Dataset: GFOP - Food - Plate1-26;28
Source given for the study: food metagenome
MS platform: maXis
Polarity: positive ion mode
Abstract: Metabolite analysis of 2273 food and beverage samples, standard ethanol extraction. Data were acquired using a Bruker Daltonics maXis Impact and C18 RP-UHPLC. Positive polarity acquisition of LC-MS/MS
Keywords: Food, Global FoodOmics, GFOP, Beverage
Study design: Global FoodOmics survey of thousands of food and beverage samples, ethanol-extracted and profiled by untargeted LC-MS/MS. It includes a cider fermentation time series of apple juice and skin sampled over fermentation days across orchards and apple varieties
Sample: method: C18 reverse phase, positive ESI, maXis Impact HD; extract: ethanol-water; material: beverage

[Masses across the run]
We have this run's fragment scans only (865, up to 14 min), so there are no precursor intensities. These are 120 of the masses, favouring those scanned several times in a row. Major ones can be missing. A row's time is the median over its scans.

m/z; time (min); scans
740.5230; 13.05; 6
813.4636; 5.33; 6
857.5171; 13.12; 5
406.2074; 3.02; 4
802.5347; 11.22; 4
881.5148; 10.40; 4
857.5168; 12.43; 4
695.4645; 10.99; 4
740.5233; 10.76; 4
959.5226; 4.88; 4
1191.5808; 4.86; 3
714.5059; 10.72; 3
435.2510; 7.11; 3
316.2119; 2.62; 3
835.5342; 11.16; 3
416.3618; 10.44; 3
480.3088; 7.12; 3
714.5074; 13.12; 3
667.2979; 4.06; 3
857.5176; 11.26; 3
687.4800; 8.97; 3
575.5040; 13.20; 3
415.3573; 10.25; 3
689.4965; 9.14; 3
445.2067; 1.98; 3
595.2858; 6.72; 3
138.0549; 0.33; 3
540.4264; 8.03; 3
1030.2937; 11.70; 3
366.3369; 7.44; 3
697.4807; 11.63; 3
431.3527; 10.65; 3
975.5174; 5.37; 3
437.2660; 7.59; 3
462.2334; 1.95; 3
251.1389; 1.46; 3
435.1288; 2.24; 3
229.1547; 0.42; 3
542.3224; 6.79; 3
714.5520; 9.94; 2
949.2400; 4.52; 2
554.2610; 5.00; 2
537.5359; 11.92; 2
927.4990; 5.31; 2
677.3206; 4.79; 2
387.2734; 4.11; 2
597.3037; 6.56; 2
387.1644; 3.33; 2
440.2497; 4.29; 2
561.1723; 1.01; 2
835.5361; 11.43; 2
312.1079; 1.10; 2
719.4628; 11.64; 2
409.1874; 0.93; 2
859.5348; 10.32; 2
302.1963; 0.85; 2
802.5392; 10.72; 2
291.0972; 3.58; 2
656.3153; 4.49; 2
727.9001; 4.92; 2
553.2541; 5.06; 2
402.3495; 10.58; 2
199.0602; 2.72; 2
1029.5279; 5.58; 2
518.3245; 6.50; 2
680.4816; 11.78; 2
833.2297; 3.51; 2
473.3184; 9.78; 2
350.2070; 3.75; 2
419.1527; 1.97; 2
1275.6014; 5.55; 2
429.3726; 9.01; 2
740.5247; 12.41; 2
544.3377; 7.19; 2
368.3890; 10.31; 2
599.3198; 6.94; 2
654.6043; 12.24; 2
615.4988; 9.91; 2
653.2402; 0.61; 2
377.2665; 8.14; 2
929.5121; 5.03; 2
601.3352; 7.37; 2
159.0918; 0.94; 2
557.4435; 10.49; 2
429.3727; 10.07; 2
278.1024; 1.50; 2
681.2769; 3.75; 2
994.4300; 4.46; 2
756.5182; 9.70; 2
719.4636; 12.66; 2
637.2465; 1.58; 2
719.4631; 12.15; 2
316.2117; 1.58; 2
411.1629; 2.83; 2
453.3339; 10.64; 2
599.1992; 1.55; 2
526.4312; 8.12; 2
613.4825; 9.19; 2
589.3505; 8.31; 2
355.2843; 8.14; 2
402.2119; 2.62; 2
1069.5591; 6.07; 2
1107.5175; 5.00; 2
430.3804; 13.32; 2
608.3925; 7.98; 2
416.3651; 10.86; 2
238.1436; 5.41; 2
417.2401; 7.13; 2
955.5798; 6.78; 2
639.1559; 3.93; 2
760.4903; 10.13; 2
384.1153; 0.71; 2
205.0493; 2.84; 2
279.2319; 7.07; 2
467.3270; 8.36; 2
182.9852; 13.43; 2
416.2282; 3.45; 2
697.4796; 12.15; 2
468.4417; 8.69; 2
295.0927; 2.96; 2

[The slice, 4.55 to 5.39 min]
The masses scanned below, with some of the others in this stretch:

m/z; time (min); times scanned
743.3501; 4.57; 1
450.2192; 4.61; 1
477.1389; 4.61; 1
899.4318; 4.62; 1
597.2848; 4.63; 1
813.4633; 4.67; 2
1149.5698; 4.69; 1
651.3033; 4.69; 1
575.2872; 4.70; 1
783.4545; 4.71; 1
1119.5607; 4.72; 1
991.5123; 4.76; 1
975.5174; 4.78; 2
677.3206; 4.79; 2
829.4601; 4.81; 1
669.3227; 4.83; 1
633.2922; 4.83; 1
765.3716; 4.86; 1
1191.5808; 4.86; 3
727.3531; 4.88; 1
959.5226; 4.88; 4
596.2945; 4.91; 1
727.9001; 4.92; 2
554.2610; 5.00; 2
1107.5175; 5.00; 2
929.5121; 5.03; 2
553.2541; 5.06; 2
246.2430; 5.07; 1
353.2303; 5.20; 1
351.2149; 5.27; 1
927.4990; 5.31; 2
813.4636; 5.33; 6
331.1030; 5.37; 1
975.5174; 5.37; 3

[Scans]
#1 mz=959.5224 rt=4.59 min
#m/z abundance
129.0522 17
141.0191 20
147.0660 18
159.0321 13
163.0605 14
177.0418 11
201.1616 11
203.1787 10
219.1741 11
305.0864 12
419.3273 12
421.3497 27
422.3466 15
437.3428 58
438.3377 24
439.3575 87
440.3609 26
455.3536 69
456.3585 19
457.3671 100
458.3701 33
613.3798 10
[M+H]+ of C48H78O19; a weak lead is CC1OC(OC2C(OC3C(OC4CCC5(C)C(CCC6(C)C5CC=C5C7CC(C)(CO)CC(O)C7(C)CCC56C)C4(C)CO)OC(C(=O)O)C(O)C3O)OC(CO)C(O)C2O)C(O)C(O)C1O or something close to it.
Ranked candidates for C48H78O19 [M+H]+:
- 7% CC1OC(OC2C(OC3C(OC4CCC5(C)C(CCC6(C)C5CC=C5C7CC(C)(CO)CC(O)C7(C)CCC56C)C4(C)CO)OC(C(=O)O)C(O)C3O)OC(CO)C(O)C2O)C(O)C(O)C1O
- 7% soyasaponin A3, CC1OC(OC2C(OC3C(OC4CCC5(C)C(CCC6(C)C5CC=C5C7CC(C)(C)C(O)C(O)C7(C)CCC56C)C4(C)CO)OC(C(=O)O)C(O)C3O)OC(CO)C(O)C2O)C(O)C(O)C1O
- 86% not listed

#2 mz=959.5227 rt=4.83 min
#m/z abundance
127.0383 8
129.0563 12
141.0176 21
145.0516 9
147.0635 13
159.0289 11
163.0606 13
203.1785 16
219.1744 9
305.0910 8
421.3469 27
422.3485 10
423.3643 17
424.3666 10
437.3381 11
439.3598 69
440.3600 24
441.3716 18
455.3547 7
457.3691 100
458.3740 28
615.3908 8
C48H79O19+; most likely C48H78O19 as [M+H]+. No structure assigned.

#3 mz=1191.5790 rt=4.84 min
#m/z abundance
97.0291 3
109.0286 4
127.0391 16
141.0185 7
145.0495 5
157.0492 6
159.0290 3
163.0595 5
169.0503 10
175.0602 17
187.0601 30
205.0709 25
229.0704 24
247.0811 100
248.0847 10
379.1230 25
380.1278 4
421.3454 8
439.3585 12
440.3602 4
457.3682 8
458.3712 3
Composition C57H91O26+; not identified further. Likely class: Organooxygen compounds.

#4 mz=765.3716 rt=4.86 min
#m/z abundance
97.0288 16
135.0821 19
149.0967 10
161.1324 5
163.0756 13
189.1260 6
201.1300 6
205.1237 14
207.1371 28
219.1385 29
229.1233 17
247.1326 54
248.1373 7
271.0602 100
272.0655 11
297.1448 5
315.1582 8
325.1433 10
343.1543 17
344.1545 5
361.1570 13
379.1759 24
Low-mass fragments fit 161.1324 C12H17+, 149.0967 C10H13O+, 97.0288 C5H5O2+. No formula scored well. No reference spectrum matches.

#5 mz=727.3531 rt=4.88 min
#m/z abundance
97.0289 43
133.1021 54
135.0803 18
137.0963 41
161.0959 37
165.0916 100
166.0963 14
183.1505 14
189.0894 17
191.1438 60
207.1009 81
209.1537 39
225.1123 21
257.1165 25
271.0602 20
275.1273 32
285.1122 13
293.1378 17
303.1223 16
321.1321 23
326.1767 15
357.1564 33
Formula only (level 4): C39H44F2N8O4, [M+H]+.

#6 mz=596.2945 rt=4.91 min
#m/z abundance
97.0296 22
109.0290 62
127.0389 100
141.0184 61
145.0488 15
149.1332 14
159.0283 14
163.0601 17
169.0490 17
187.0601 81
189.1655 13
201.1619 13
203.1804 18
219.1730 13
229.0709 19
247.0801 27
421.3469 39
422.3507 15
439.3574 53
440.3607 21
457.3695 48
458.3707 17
Low-mass fragments fit 149.1332 C11H17+, 141.0184 C6H5O4+, 127.0389 C6H7O3+, 109.0290 C6H5O2+. No formula scored well. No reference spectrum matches.

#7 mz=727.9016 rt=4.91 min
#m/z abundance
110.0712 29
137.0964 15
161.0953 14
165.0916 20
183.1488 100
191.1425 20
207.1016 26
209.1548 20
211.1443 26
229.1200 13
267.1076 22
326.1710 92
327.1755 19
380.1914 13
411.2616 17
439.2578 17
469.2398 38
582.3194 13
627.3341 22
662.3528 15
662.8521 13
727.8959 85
Low-mass fragments fit 165.0916 C10H13O2+, 137.0964 C9H13O+, 110.0712 C5H8N3+. Commonly read as 110.0712 (histidine immonium), though other structures fit. No formula scored well. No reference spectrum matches.

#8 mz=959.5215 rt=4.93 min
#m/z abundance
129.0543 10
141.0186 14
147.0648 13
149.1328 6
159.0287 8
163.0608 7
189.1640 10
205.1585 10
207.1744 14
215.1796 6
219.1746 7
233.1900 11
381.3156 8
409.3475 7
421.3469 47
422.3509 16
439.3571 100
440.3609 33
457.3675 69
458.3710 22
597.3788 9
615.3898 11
Fragments: 457.3675 C30H49O3+, 439.3571 C30H47O2+, 421.3469 C30H45O+, 207.1744 C14H23O+, 147.0648 C6H11O4+, 141.0186 C6H5O4+. [M+H]+ of C48H78O19; a weak lead is CC1OC(OC2C(OC3C(OC4CCC5(C)C(CCC6(C)C5CC=C5C7CC(C)(CO)CC(O)C7(C)CCC56C)C4(C)CO)OC(C(=O)O)C(O)C3O)OC(CO)C(O)C2O)C(O)C(O)C1O or something close to it.
Ranked candidates for C48H78O19 [M+H]+:
- 26% CC1OC(OC2C(OC3C(OC4CCC5(C)C(CCC6(C)C5CC=C5C7CC(C)(CO)CC(O)C7(C)CCC56C)C4(C)CO)OC(C(=O)O)C(O)C3O)OC(CO)C(O)C2O)C(O)C(O)C1O
- 11% soyasaponin A3, CC1OC(OC2C(OC3C(OC4CCC5(C)C(CCC6(C)C5CC=C5C7CC(C)(C)C(O)C(O)C7(C)CCC56C)C4(C)CO)OC(C(=O)O)C(O)C3O)OC(CO)C(O)C2O)C(O)C(O)C1O
- 5% CC1OC(OC2C(OC3C(OC4CCC5(C)C(CCC6(C)C5CC=C5C7CC(C)(CO)C(C)C(O)C7(C)CCC56C)C4CO)OC(C(=O)O)C(O)C3O)OC(CO)C(O)C2O)C(O)C(O)C1O
- 58% not listed

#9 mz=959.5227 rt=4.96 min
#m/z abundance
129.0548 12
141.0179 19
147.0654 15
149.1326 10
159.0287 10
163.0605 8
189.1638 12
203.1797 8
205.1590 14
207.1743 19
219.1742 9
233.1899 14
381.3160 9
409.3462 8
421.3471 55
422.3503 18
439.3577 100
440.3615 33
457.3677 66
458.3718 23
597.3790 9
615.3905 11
Fragments: 457.3677 C30H49O3+, 439.3577 C30H47O2+, 421.3471 C30H45O+, 207.1743 C14H23O+, 147.0654 C6H11O4+, 141.0179 C6H5O4+. [M+H]+ of C48H78O19; a weak lead is CC1OC(OC2C(OC3C(OC4CCC5(C)C(CCC6(C)C5CC=C5C7CC(C)(CO)CC(O)C7(C)CCC56C)C4(C)CO)OC(C(=O)O)C(O)C3O)OC(CO)C(O)C2O)C(O)C(O)C1O or something close to it.
Ranked candidates for C48H78O19 [M+H]+:
- 26% CC1OC(OC2C(OC3C(OC4CCC5(C)C(CCC6(C)C5CC=C5C7CC(C)(CO)CC(O)C7(C)CCC56C)C4(C)CO)OC(C(=O)O)C(O)C3O)OC(CO)C(O)C2O)C(O)C(O)C1O
- 11% soyasaponin A3, CC1OC(OC2C(OC3C(OC4CCC5(C)C(CCC6(C)C5CC=C5C7CC(C)(C)C(O)C(O)C7(C)CCC56C)C4(C)CO)OC(C(=O)O)C(O)C3O)OC(CO)C(O)C2O)C(O)C(O)C1O
- 5% CC1OC(OC2C(OC3C(OC4CCC5(C)C(CCC6(C)C5CC=C5C7CC(C)(CO)C(C)C(O)C7(C)CCC56C)C4CO)OC(C(=O)O)C(O)C3O)OC(CO)C(O)C2O)C(O)C(O)C1O
- 58% not listed

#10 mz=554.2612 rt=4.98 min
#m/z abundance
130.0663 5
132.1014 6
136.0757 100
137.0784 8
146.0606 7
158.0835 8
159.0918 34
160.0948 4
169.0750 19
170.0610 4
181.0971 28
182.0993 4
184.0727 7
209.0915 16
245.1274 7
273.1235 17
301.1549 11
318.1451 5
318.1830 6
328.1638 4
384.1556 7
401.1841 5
Low-mass fragments fit 159.0918 C10H11N2+, 136.0757 C8H10NO+. Commonly read as 159.0918 (tryptophan immonium), 136.0757 (tyrosine immonium), though other structures fit. No formula scored well. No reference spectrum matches.

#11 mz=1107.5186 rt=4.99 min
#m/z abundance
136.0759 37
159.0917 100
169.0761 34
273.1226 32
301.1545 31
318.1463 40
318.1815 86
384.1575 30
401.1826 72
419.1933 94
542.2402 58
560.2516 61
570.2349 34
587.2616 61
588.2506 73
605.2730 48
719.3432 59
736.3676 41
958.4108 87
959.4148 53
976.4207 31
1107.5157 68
Composition C50H84NaO25+; not identified further. Another ion of the same compound would help confirm this.

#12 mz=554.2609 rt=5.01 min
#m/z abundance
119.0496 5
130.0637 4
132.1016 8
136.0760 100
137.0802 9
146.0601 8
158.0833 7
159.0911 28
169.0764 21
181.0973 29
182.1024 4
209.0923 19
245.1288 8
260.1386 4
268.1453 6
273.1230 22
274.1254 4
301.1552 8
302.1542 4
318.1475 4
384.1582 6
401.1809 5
Low-mass fragments fit 159.0911 C10H11N2+, 136.0760 C8H10NO+. Commonly read as 159.0911 (tryptophan immonium), 136.0760 (tyrosine immonium), though other structures fit. Ranked ion formulas (unconfirmed): C28H36N5O7+ 0.11. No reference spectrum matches.

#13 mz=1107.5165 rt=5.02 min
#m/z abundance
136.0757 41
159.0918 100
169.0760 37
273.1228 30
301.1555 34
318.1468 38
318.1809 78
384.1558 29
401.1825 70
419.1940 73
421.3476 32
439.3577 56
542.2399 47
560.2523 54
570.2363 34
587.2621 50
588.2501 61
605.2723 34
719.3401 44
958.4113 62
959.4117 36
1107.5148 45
Composition C50H84NaO25+; not identified further. Another ion of the same compound would help confirm this.

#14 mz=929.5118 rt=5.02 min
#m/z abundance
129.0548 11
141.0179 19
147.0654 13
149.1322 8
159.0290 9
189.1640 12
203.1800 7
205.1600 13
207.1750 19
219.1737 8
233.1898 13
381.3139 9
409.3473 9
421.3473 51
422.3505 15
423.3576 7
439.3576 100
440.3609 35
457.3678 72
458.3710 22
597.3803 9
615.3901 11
C47H77O18+; most likely C47H76O18 as [M+H]+. No structure assigned. Likely class: Prenol lipids.
Ranked candidates for C47H76O18 [M+H]+:
- 28% CC1OC(OC2C(OC3C(OC4CCC5(C)C(CCC6(C)C5CC=C5C7CC(C)(CO)CC(O)C7(C)CCC56C)C4(C)CO)OC(C(=O)O)C(O)C3O)OCC(O)C2O)C(O)C(O)C1O
- 3% CC1OC(OC2C(OC3C(OC4CCC5(C)C(CCC6(C)C5CC=C5C7CC(C)(C)C(O)C(O)C7(C)CCC56C)C4(C)CO)OC(C(=O)O)C(O)C3O)OCC(O)C2O)C(O)C(O)C1O
- 69% not listed

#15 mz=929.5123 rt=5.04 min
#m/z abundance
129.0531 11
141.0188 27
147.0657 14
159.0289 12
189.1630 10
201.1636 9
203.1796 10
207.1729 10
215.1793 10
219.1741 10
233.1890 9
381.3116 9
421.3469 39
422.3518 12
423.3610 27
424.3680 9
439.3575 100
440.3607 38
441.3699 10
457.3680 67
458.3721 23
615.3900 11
Assigned product ions: 457.3680 C30H49O3+, 439.3575 C30H47O2+, 421.3469 C30H45O+, 141.0188 C6H5O4+. C47H77O18+; most likely C47H76O18 as [M+H]+. No structure assigned. Likely class: Prenol lipids.
Ranked candidates for C47H76O18 [M+H]+:
- 28% CC1OC(OC2C(OC3C(OC4CCC5(C)C(CCC6(C)C5CC=C5C7CC(C)(CO)CC(O)C7(C)CCC56C)C4(C)CO)OC(C(=O)O)C(O)C3O)OCC(O)C2O)C(O)C(O)C1O
- 3% CC1OC(OC2C(OC3C(OC4CCC5(C)C(CCC6(C)C5CC=C5C7CC(C)(C)C(O)C(O)C7(C)CCC56C)C4(C)CO)OC(C(=O)O)C(O)C3O)OCC(O)C2O)C(O)C(O)C1O
- 69% not listed

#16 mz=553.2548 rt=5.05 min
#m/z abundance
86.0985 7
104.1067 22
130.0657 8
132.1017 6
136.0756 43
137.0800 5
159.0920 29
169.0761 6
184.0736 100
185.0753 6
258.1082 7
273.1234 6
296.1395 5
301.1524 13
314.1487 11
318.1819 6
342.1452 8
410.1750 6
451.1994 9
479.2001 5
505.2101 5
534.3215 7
Low-mass fragments fit 159.0920 C10H11N2+, 136.0756 C8H10NO+, 132.1017 C6H14NO2+, 130.0657 C9H8N+, 104.1067 C5H14NO+. Commonly read as 159.0920 (tryptophan immonium), 136.0756 (tyrosine immonium), 104.1067 (choline), though other structures fit. No formula scored well. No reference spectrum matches.

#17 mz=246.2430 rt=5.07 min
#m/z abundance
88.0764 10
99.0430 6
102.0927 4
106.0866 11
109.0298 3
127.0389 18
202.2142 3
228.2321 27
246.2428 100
Losses from the precursor: H2O to 228.2321. Composition C14H32NO2+; not identified further. This scan alone may not settle the call.

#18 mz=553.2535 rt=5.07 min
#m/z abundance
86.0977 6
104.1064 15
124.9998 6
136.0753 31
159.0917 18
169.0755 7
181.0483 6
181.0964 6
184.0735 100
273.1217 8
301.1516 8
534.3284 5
Low-mass fragments fit 159.0917 C10H11N2+, 104.1064 C5H14NO+. Commonly read as 159.0917 (tryptophan immonium), 104.1064 (choline), though other structures fit. No formula scored well. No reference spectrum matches.

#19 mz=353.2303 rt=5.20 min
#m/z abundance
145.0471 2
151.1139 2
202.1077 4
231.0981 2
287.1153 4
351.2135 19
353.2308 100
Ion formula probably C18H34NaO5+.

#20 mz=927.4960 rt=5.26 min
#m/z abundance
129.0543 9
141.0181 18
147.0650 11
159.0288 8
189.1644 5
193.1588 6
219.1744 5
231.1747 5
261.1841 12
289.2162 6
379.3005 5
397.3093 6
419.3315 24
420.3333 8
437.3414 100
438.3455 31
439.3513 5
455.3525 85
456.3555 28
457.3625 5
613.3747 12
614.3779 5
C47H75O18+; most likely C47H74O18 as [M+H]+. No structure assigned. Likely class: Prenol lipids.

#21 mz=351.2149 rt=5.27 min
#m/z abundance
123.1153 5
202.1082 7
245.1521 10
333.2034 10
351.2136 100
Losses from the precursor: H2O to 333.2034. Ion formula probably C18H32NaO5+.

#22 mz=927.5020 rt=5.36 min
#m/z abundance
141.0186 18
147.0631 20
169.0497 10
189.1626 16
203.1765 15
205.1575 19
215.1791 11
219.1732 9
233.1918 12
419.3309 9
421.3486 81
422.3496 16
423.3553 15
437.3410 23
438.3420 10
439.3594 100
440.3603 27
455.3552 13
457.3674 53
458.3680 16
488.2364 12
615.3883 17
Low-mass fragments fit 169.0497 C8H9O4+, 141.0186 C6H5O4+. No formula scored well. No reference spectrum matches.

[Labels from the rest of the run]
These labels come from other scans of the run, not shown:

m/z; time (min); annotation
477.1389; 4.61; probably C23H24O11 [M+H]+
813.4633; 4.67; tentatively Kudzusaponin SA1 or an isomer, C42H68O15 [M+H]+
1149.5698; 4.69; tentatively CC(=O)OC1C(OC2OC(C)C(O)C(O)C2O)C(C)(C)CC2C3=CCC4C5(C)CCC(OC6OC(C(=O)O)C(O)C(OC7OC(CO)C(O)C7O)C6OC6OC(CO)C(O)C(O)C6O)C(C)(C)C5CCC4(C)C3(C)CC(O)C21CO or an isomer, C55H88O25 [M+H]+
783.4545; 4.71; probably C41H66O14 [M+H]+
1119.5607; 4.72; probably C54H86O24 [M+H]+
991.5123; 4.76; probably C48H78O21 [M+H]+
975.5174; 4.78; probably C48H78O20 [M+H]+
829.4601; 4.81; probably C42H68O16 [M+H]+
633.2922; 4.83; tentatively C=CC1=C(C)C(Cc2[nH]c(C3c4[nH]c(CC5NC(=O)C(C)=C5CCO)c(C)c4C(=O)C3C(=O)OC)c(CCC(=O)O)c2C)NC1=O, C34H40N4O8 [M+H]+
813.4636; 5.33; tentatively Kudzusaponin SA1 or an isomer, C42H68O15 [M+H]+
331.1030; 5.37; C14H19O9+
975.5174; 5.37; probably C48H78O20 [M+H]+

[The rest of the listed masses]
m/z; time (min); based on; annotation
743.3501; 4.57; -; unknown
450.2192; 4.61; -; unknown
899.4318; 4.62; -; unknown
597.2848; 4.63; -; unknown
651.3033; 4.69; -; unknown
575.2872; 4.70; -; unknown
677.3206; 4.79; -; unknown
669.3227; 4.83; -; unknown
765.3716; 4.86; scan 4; unknown
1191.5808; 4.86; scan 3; C57H91O26+
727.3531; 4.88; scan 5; probably C39H44F2N8O4 [M+H]+
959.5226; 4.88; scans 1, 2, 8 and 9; tentatively CC1OC(OC2C(OC3C(OC4CCC5(C)C(CCC6(C)C5CC=C5C7CC(C)(CO)CC(O)C7(C)CCC56C)C4(C)CO)OC(C(=O)O)C(O)C3O)OC(CO)C(O)C2O)C(O)C(O)C1O or an isomer, C48H78O19 [M+H]+
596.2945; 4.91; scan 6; unknown
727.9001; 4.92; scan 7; unknown
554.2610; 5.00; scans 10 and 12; unknown
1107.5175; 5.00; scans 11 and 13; probably C50H84NaO25+
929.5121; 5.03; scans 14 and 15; probably C47H76O18 [M+H]+
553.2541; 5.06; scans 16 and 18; unknown
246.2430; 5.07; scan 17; probably C14H32NO2+
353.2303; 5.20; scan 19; tentatively C18H34NaO5+
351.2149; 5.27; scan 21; tentatively C18H32NaO5+
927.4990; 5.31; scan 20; probably C47H74O18 [M+H]+